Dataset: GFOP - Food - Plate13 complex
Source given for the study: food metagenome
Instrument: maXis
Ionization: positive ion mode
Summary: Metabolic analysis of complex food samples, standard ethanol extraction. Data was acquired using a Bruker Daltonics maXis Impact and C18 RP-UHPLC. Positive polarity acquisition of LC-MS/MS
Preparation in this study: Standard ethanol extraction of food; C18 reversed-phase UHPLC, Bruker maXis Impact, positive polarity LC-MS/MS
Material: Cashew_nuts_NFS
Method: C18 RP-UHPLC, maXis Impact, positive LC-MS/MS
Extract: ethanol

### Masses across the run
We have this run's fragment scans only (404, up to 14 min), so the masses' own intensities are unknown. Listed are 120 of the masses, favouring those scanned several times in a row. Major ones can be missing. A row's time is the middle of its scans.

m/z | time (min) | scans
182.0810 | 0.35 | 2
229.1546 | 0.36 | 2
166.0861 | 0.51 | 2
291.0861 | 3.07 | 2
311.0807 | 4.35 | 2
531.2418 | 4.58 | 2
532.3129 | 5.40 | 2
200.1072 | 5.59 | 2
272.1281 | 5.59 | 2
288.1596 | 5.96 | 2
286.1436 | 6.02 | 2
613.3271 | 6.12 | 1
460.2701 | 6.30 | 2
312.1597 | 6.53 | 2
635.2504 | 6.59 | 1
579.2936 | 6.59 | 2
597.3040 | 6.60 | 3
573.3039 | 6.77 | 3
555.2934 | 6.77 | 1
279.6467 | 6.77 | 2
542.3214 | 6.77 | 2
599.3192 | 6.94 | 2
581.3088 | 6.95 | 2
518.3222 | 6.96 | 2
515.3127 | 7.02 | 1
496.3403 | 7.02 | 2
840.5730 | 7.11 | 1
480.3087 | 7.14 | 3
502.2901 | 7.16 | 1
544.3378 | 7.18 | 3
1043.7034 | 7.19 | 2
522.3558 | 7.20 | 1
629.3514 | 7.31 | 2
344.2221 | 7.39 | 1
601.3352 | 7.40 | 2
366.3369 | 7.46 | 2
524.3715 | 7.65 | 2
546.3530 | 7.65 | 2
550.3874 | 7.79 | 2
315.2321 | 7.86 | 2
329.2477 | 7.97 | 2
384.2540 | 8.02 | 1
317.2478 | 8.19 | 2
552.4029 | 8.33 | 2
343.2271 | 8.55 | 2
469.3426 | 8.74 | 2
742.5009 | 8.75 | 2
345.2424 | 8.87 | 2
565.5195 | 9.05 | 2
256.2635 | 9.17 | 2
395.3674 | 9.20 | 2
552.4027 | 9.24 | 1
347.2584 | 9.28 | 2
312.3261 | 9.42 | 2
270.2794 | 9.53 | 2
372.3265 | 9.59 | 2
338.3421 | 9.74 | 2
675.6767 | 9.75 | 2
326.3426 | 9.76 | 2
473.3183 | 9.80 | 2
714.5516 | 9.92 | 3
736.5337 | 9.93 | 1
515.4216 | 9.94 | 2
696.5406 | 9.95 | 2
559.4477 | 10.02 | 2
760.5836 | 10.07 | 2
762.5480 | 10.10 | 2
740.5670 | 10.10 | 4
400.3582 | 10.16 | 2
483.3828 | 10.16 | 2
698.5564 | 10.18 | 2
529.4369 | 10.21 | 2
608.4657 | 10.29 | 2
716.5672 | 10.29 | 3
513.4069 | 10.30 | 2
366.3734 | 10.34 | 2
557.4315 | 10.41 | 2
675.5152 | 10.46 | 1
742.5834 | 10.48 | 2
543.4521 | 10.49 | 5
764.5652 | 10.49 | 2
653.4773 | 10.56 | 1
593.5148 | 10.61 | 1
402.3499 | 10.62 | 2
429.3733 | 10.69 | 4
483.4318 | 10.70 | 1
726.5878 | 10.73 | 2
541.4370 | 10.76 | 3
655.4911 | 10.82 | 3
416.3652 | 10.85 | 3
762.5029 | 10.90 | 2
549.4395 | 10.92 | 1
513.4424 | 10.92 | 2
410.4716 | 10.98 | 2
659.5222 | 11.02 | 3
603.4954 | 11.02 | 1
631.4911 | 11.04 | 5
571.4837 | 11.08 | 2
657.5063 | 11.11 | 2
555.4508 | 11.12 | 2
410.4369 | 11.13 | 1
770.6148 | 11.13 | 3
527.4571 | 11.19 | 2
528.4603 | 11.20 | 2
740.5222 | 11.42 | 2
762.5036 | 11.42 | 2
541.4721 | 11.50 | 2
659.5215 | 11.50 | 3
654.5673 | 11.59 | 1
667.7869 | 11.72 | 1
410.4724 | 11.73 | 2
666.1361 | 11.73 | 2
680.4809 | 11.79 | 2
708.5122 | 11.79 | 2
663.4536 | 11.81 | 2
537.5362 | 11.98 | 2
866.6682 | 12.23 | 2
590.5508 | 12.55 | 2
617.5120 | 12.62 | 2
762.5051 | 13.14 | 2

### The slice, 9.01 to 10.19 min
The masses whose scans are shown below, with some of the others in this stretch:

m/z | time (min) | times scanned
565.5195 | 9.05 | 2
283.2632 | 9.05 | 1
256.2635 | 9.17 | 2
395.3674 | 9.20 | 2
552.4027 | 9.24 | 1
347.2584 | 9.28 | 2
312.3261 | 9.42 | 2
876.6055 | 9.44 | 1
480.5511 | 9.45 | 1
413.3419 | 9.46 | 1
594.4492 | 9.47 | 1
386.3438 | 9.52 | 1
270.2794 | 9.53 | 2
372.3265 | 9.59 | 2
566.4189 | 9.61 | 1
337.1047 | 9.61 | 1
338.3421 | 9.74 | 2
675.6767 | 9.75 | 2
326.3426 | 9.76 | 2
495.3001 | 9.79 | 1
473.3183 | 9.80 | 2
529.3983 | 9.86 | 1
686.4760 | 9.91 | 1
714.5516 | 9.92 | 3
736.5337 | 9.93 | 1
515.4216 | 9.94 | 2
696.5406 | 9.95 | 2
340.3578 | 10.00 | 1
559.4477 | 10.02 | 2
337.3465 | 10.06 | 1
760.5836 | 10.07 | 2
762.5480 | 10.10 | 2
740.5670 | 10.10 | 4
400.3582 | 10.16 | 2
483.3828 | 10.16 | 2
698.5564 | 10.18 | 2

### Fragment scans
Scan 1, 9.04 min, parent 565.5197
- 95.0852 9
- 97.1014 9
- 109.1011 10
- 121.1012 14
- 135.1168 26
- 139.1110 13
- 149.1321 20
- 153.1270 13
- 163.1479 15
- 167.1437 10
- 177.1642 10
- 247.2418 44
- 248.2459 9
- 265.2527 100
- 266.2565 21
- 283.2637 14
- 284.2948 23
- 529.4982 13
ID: Ion formula C36H69O4+; adduct and structure open. (p = 1.00). Class: Fatty Acyls.
Fragment ions: 529.4982 = C36H65O2+ loss of 2 H2O | 283.2637 = C18H35O2+ | 265.2527 = C18H33O+ | 247.2418 = C18H31+ | 177.1642 = C13H21+ | 167.1437 = C11H19O+ | 163.1479 = C12H19+ | 153.1270 = C10H17O+ | 149.1321 = C11H17+ | 139.1110 = C9H15O+ | 135.1168 = C10H15+ | 121.1012 = C9H13+ | 109.1011 = C8H13+ | 97.1014 = C7H13+ | 95.0852 = C7H11+

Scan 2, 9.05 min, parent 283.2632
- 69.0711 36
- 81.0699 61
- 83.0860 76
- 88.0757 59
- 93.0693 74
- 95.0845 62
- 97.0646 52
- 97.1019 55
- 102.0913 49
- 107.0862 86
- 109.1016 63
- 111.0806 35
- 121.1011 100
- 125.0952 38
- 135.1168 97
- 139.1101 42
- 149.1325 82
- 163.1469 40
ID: C18H35O2+; most likely C18H34O2 as [M+H]+. No structure assigned. (p = 0.84).
Fragment ions: 149.1325 = C11H17+ | 135.1168 = C10H15+ | 125.0952 = C8H13O+ | 121.1011 = C9H13+ | 111.0806 = C7H11O+ | 109.1016 = C8H13+ | 107.0862 = C8H11+ | 97.1019 = C7H13+ | 97.0646 = C6H9O+ | 95.0845 = C7H11+ | 93.0693 = C7H9+ | 83.0860 = C6H11+ | 81.0699 = C6H9+

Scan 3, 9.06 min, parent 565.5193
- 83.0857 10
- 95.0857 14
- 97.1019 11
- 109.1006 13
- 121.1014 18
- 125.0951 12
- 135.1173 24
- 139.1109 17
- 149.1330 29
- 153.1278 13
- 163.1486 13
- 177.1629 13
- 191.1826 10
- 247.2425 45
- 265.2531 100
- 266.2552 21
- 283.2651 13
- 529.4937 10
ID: Elutes with scan 2, and the two masses fit one molecule, C18H34O2, as [M+H]+ there and [2M+H]+ here. So this ion is probably C36H69O4+.
Fragment ions: 265.2531 = C18H33O+ | 247.2425 = C18H31+ | 177.1629 = C13H21+ | 163.1486 = C12H19+ | 153.1278 = C10H17O+ | 149.1330 = C11H17+ | 139.1109 = C9H15O+ | 135.1173 = C10H15+ | 125.0951 = C8H13O+ | 121.1014 = C9H13+ | 109.1006 = C8H13+ | 97.1019 = C7H13+ | 95.0857 = C7H11+ | 83.0857 = C6H11+

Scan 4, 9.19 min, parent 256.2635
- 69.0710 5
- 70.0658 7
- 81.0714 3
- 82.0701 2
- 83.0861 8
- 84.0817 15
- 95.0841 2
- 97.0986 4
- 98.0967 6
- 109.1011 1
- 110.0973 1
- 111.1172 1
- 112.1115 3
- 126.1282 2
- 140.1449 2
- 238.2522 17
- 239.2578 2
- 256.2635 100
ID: C16H34NO+; most likely C16H33NO as [M+H]+. No structure assigned. (p = 0.98).
Fragment ions: 256.2635 = C16H34NO+ precursor | 238.2522 = C16H32N+ loss of H2O | 126.1282 = C8H16N+ | 112.1115 = C7H14N+ | 111.1172 = C8H15+ | 109.1011 = C8H13+ | 98.0967 = C6H12N+ | 83.0861 = C6H11+ | 70.0658 = C4H8N+

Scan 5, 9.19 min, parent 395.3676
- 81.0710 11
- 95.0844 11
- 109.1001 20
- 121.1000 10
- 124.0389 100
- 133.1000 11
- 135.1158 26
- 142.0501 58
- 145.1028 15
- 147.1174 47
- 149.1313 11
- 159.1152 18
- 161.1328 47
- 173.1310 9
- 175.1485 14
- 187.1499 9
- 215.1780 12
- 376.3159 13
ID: Fragments with one fitting formula: 161.1328 C12H17+, 142.0501 C6H8NO3+, 124.0389 C6H6NO2+.

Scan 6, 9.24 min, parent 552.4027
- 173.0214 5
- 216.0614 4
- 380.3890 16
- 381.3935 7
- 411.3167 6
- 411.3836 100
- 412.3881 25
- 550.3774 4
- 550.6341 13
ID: Lipid: LPE 23:0 (C28H58NO7P, [M+H]+).
Fragment ions: 411.3836 = C26H51O3+ | 380.3890 = C25H50NO+ | 173.0214 = C3H10O6P+

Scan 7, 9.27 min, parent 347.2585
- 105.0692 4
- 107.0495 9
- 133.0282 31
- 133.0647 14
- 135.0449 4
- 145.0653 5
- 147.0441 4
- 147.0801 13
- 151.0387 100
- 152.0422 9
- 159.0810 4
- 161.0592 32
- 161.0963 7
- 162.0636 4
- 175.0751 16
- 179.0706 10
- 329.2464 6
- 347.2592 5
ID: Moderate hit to Ginkgolic acid, CCCCCCC=CCCCCCCCc1cccc(O)c1C(=O)O; C22H34O3 as [M+H]+. The formula is firmer than the structure. Chain isomers are possible.
Fragment ions: 347.2592 = C22H35O3+ precursor | 329.2464 = C22H33O2+ loss of H2O | 179.0706 = C10H11O3+ | 175.0751 = C11H11O2+ | 161.0963 = C11H13O+ | 161.0592 = C10H9O2+ | 159.0810 = C11H11O+ | 151.0387 = C8H7O3+ | 147.0801 = C10H11O+ | 145.0653 = C10H9O+ | 133.0647 = C9H9O+ | 133.0282 = C8H5O2+ | 107.0495 = C7H7O+

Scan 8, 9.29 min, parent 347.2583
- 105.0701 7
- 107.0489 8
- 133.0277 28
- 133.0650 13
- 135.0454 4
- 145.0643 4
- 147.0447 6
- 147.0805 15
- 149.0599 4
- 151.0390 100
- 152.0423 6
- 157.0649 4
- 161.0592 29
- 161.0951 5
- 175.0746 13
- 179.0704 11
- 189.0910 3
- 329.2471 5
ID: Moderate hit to Ginkgolic acid, C(CC=CCCCCCC)CCCCCc1cccc(O)c1C(=O)O; C22H34O3 as [M+H]+. The formula is firmer than the structure. Chain, branch and double-bond positions are not determined.
Fragment ions: 329.2471 = C22H33O2+ loss of H2O | 189.0910 = C12H13O2+ | 179.0704 = C10H11O3+ | 175.0746 = C11H11O2+ | 161.0951 = C11H13O+ | 161.0592 = C10H9O2+ | 151.0390 = C8H7O3+ | 149.0599 = C9H9O2+ | 147.0805 = C10H11O+ | 145.0643 = C10H9O+ | 133.0650 = C9H9O+ | 133.0277 = C8H5O2+ | 107.0489 = C7H7O+

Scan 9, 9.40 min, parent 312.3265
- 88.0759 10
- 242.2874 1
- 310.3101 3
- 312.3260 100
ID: C20H42NO+; most likely C20H41NO as [M+H]+. No structure assigned. (p = 0.98).
Candidates for C20H41NO [M+H]+, with the chance of each: N-hexadecylbutanamide, CCCCCCCCCCCCCCCCNC(=O)CCC: 15% | N-hexadecyl-2-methylpropanamide, CCCCCCCCCCCCCCCCNC(=O)C(C)C: 6% | 4-hexadecylmorpholine, CCCCCCCCCCCCCCCCN1CCOCC1: 4% | not listed: 75%
Fragment ions: 312.3260 = C20H42NO+ precursor | 88.0759 = C4H10NO+

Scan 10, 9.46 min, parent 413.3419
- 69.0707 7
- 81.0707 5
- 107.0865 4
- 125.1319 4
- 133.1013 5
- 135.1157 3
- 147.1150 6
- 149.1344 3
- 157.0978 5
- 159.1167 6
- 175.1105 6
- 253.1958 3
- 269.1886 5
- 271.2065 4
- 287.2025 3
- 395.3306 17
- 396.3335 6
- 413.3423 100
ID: Losses from the precursor: H2O to 395.3306. Fragments with one fitting formula: 159.1167 C12H15+, 133.1013 C10H13+, 125.1319 C9H17+.

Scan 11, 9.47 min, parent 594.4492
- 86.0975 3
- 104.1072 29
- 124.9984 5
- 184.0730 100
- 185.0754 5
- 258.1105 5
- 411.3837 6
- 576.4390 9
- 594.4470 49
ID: Lipid: LPC 23:0 (C31H64NO7P, [M+H]+).
Fragment ions: 594.4470 = C31H65NO7P+ precursor | 576.4390 = C31H63NO6P+ loss of H2O | 411.3837 = C26H51O3+ | 258.1105 = C8H21NO6P+ | 184.0730 = C5H15NO4P+ | 104.1072 = C5H14NO+

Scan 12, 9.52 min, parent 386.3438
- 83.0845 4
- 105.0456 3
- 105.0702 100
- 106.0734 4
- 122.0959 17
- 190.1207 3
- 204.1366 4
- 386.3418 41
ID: A weak lead: FA 18:1 amide of phenethylamine, C26H43NO, [M+H]+. (p = 0.52).
Fragment ions: 386.3418 = C26H44NO+ precursor | 122.0959 = C8H12N+ | 105.0702 = C8H9+ | 83.0845 = C6H11+

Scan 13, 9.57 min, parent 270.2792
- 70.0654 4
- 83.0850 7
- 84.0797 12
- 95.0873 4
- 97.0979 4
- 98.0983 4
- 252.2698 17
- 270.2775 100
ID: Ion formula C17H36NO+; adduct and structure open. This scan alone may not settle the call.

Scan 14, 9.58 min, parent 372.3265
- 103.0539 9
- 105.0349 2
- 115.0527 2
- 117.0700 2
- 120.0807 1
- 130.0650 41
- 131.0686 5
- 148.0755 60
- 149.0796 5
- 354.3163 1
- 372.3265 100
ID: C25H42NO+; most likely C25H41NO as [M+H]+. No structure assigned. (p = 0.82).
Candidates for C25H41NO [M+H]+, with the chance of each: N-hexadecyl-3-phenylprop-2-enamide, CCCCCCCCCCCCCCCCNC(=O)C=Cc1ccccc1: 21% | CCCCCCCCCCCCCCCC[N+]([O-])=CC=Cc1ccccc1 (in silico): 15% | not listed: 64%
Fragment ions: 372.3265 = C25H42NO+ precursor | 148.0755 = C9H10NO+ | 130.0650 = C9H8N+ | 103.0539 = C8H7+

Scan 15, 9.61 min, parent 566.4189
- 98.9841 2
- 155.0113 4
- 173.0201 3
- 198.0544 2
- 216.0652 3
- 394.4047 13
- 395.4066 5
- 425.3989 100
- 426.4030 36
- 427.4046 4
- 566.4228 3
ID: Lipid: LPE 24:0 (C29H60NO7P, [M+H]+).
Fragment ions: 566.4228 = C29H61NO7P+ precursor | 425.3989 = C27H53O3+ | 394.4047 = C26H52NO+

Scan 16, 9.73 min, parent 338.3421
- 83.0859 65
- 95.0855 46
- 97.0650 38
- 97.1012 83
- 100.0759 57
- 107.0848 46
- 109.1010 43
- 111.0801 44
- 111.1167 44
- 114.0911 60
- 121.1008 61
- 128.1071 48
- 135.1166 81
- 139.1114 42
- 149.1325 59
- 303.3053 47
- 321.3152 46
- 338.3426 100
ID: Ion formula C22H44NO+; adduct and structure open. (p = 1.00).
Fragment ions: 338.3426 = C22H44NO+ precursor | 321.3152 = C22H41O+ loss of NH3 | 303.3053 = C22H39+ loss of H2O + NH3 | 149.1325 = C11H17+ | 139.1114 = C9H15O+ | 135.1166 = C10H15+ | 128.1071 = C7H14NO+ | 121.1008 = C9H13+ | 114.0911 = C6H12NO+ | 111.1167 = C8H15+ | 111.0801 = C7H11O+ | 109.1010 = C8H13+ | 107.0848 = C8H11+ | 100.0759 = C5H10NO+ | 97.1012 = C7H13+ | 97.0650 = C6H9O+ | 95.0855 = C7H11+ | 83.0859 = C6H11+

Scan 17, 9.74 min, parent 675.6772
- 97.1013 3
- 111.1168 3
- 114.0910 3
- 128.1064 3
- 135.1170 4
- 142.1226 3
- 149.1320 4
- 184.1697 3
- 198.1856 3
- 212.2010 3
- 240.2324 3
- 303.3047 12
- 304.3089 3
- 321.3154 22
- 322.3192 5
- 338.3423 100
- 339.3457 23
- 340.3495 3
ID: Ion formula C44H87N2O2+; adduct and structure open. (p = 1.00).
Fragment ions: 338.3423 = C22H44NO+ | 321.3154 = C22H41O+ | 303.3047 = C22H39+

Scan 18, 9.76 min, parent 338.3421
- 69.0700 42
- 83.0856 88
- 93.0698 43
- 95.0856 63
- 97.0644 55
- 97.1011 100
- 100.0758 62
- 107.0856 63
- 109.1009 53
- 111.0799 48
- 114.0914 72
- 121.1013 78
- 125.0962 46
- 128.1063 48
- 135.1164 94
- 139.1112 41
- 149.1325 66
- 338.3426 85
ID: Ion formula C22H44NO+; adduct and structure open. (p = 1.00).
Fragment ions: 338.3426 = C22H44NO+ precursor | 149.1325 = C11H17+ | 139.1112 = C9H15O+ | 135.1164 = C10H15+ | 128.1063 = C7H14NO+ | 125.0962 = C8H13O+ | 121.1013 = C9H13+ | 114.0914 = C6H12NO+ | 111.0799 = C7H11O+ | 109.1009 = C8H13+ | 107.0856 = C8H11+ | 100.0758 = C5H10NO+ | 97.1011 = C7H13+ | 97.0644 = C6H9O+ | 95.0856 = C7H11+ | 93.0698 = C7H9+ | 83.0856 = C6H11+ | 69.0700 = C5H9+

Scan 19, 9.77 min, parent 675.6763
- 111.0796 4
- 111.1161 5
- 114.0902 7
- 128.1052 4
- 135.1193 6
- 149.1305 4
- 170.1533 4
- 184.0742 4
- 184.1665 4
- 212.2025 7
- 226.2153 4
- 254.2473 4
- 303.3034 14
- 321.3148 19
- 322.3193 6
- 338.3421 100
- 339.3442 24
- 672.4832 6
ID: Ion formula C44H87N2O2+; adduct and structure open. (p = 0.99). Class: Fatty Acyls.
Fragment ions: 338.3421 = C22H44NO+ | 321.3148 = C22H41O+ | 303.3034 = C22H39+ | 170.1533 = C10H20NO+ | 111.1161 = C8H15+ | 111.0796 = C7H11O+

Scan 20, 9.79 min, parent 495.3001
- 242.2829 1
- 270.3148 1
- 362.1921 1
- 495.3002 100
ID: Ion formula C29H45NaO3P+; adduct and structure open. This ion alone may not settle the call.

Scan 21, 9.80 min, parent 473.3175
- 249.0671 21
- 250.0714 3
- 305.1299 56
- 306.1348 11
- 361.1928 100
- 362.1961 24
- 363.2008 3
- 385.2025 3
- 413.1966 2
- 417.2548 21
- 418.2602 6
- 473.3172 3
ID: C29H46O3P+; most likely C29H45O3P as [M+H]+. No structure assigned. (p = 0.94).
Candidates for C29H45O3P [M+H]+, with the chance of each: CC(C)(C)c1ccc(OP(C)(=O)Oc2ccc(C(C)(C)C)cc2C(C)(C)C)c(C(C)(C)C)c1: 25% | bis(2,4-ditert-butylphenyl) methyl phosphite, COP(Oc1ccc(C(C)(C)C)cc1C(C)(C)C)Oc1ccc(C(C)(C)C)cc1C(C)(C)C: 14% | Cc1cc(C(C)(C)C)c(OP(O)Oc2ccc(C(C)(C)C)cc2C(C)(C)C)c(C(C)(C)C)c1: 11% | not listed: 50%
Fragment ions: 473.3172 = C29H46O3P+ precursor | 417.2548 = C25H38O3P+ loss of C4H8 | 361.1928 = C21H30O3P+ | 305.1299 = C17H22O3P+ | 249.0671 = C13H14O3P+

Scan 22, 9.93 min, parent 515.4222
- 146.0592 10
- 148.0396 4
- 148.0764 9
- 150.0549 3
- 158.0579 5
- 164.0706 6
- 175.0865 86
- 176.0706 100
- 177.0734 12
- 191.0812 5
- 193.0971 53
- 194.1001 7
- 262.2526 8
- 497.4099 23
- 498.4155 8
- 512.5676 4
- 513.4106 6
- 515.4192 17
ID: C32H55N2O3+; most likely C32H54N2O3 as [M+H]+. No structure assigned. (p = 0.99).
Candidates for C32H54N2O3 [M+H]+, with the chance of each: CCCCCCCCCCCCCCCCCCCCCC(=O)NCCc1c[nH]c2ccc(O)c(O)c12 (in silico): 9% | CCCCCCCCCCCCCCCCCCCCCC(=O)NCCc1c[nH]c2cc(O)c(O)cc12 (in silico): 4% | CCCCCCCCCCCCCCCCCCCCCC(=O)NCCC1C(=O)Nc2ccc(O)cc21 (in silico): 3% | CCCCCCCCCCCCCCCCCCCCCC(=O)NCCc1c[nH]c2c(O)cc(O)cc12 (in silico): 3% | not listed: 81%
Fragment ions: 515.4192 = C32H55N2O3+ precursor | 497.4099 = C32H53N2O2+ loss of H2O | 262.2526 = C18H32N+ | 193.0971 = C10H13N2O2+ | 191.0812 = C10H11N2O2+ | 176.0706 = C10H10NO2+ | 175.0865 = C10H11N2O+ | 164.0706 = C9H10NO2+ | 148.0764 = C9H10NO+ | 146.0592 = C9H8NO+

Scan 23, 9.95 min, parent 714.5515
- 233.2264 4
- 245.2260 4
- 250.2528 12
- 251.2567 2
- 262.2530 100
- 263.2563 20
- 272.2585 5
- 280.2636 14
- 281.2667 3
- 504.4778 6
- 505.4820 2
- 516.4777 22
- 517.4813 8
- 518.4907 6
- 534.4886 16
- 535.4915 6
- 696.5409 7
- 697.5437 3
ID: A weak lead: HexCer 34:2;O3, C40H75NO9, [M+H]+. (p = 0.53).
Fragment ions: 696.5409 = C40H74NO8+ loss of H2O | 534.4886 = C34H64NO3+ | 518.4907 = C34H64NO2+ | 516.4777 = C34H62NO2+ | 504.4778 = C33H62NO2+ | 280.2636 = C18H34NO+ | 272.2585 = C16H34NO2+ | 262.2530 = C18H32N+ | 250.2528 = C17H32N+ | 233.2264 = C17H29+

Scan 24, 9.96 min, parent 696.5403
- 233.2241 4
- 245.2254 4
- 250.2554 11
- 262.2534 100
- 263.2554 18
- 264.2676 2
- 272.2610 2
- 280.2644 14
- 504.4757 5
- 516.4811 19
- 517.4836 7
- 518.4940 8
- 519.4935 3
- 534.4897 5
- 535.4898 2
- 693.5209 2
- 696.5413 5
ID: Elutes with scan 23, and the two masses fit one molecule, C40H75NO9, as [M+H]+ there and [M+H-H2O]+ here. That would make the ion C40H74NO8+.
Fragment ions: 696.5413 = C40H74NO8+ precursor | 518.4940 = C34H64NO2+ | 504.4757 = C33H62NO2+ | 262.2534 = C18H32N+

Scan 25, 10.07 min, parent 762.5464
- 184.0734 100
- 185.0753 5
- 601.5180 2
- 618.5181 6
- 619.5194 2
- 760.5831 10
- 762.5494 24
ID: [M+H]+ of PC O-36:7, C44H76NO7P (rule-based lipid annotation).
Fragment ions: 762.5494 = C44H77NO7P+ precursor | 184.0734 = C5H15NO4P+

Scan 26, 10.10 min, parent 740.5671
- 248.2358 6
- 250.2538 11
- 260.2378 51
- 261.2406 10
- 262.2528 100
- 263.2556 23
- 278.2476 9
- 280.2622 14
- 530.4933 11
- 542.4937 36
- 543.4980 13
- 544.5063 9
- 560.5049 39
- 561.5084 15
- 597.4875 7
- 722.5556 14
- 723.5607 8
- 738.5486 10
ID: C42H78NO9+; most likely C42H77NO9 as [M+H]+. No structure assigned. (p = 0.98).
Fragment ions: 722.5556 = C42H76NO8+ loss of H2O | 597.4875 = C39H65O4+ | 560.5049 = C36H66NO3+ | 544.5063 = C36H66NO2+ | 542.4937 = C36H64NO2+ | 530.4933 = C35H64NO2+ | 280.2622 = C18H34NO+ | 278.2476 = C18H32NO+ | 262.2528 = C18H32N+ | 260.2378 = C18H30N+

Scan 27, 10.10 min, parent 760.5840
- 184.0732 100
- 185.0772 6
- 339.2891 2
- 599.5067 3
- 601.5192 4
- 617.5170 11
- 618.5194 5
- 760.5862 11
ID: Lipid: PC 34:1 (C42H82NO8P, [M+H]+).
Fragment ions: 760.5862 = C42H83NO8P+ precursor | 184.0732 = C5H15NO4P+

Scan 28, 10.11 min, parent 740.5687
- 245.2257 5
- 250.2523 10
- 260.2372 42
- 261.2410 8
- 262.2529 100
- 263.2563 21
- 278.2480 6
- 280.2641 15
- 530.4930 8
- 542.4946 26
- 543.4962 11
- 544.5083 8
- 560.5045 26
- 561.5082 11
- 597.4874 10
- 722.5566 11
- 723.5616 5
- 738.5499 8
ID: C42H78NO9+; most likely C42H77NO9 as [M+H]+. No structure assigned. (p = 0.98).
Fragment ions: 722.5566 = C42H76NO8+ loss of H2O | 597.4874 = C39H65O4+ | 560.5045 = C36H66NO3+ | 544.5083 = C36H66NO2+ | 542.4946 = C36H64NO2+ | 530.4930 = C35H64NO2+ | 280.2641 = C18H34NO+ | 278.2480 = C18H32NO+ | 262.2529 = C18H32N+ | 260.2372 = C18H30N+ | 250.2523 = C17H32N+ | 245.2257 = C18H29+

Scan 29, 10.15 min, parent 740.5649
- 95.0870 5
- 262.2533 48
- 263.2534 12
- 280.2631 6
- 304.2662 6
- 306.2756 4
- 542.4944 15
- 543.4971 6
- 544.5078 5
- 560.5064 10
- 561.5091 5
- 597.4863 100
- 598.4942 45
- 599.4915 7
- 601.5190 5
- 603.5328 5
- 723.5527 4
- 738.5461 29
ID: C42H78NO9+; most likely C42H77NO9 as [M+H]+. No structure assigned. (p = 0.97).
Fragment ions: 603.5328 = C39H71O4+ | 601.5190 = C39H69O4+ | 598.4942 = C39H66O4+• | 597.4863 = C39H65O4+ | 561.5091 = C33H69O6+ | 544.5078 = C36H66NO2+ | 542.4944 = C36H64NO2+ | 280.2631 = C18H34NO+ | 262.2533 = C18H32N+

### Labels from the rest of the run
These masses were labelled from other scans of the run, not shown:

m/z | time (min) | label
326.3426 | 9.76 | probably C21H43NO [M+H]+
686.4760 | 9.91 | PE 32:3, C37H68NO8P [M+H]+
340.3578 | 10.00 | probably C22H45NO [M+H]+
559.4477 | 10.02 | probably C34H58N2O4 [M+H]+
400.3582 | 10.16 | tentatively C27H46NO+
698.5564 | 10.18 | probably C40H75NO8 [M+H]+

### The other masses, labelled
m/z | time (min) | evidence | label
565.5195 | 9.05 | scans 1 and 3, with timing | probably [2M+H]+ of the molecule that gives 283.2632 (C18H34O2)
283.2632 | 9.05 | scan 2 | probably C18H34O2 [M+H]+
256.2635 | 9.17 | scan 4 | probably C16H33NO [M+H]+
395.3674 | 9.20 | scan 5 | no label
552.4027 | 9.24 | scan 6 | LPE 23:0, C28H58NO7P [M+H]+
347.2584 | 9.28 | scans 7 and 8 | tentatively Ginkgolic acid or an isomer, C22H34O3 [M+H]+
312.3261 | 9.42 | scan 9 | probably C20H41NO [M+H]+
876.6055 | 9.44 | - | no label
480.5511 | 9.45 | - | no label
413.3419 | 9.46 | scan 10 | no label
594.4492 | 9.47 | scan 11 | LPC 23:0, C31H64NO7P [M+H]+
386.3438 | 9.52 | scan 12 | tentatively FA 18:1 amide of phenethylamine, C26H43NO [M+H]+
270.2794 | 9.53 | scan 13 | probably C17H36NO+
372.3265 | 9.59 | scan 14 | probably C25H41NO [M+H]+
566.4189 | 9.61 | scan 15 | LPE 24:0, C29H60NO7P [M+H]+
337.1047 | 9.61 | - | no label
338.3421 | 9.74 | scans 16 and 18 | C22H44NO+
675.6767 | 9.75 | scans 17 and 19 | C44H87N2O2+
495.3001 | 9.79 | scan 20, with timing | probably [M+Na]+ of the molecule that gives 473.3183 (C29H45O3P)
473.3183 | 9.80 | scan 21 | probably C29H45O3P [M+H]+
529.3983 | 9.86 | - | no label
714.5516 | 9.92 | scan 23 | tentatively HexCer 34:2;O3, C40H75NO9 [M+H]+
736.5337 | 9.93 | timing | probably [M+Na]+ of the molecule that gives 714.5516 (tentatively HexCer 34:2;O3)
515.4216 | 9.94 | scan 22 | probably C32H54N2O3 [M+H]+
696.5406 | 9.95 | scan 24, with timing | probably [M+H-H2O]+ of the molecule that gives 714.5516 (tentatively HexCer 34:2;O3)
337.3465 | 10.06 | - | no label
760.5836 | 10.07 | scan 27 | PC 34:1, C42H82NO8P [M+H]+
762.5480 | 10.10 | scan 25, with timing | PC O-36:7, C44H76NO7P [M+H]+, though it may just be [M+Na]+ of the molecule that gives 740.5670 (C42H77NO9)
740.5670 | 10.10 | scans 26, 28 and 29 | probably C42H77NO9 [M+H]+
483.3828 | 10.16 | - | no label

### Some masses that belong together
- At 9.05 min, 2 masses probably come from one molecule, C18H34O2: 283.2632 [M+H]+ and 565.5195 [2M+H]+.
- At 9.80 min, 2 masses probably come from one molecule, C29H45O3P: 473.3183 [M+H]+ and 495.3001 [M+Na]+.
- At 9.92 min, 3 masses probably come from one molecule, tentatively HexCer 34:2;O3 (C40H75NO9): 714.5516 [M+H]+, 736.5337 [M+Na]+ and 696.5406 [M+H-H2O]+.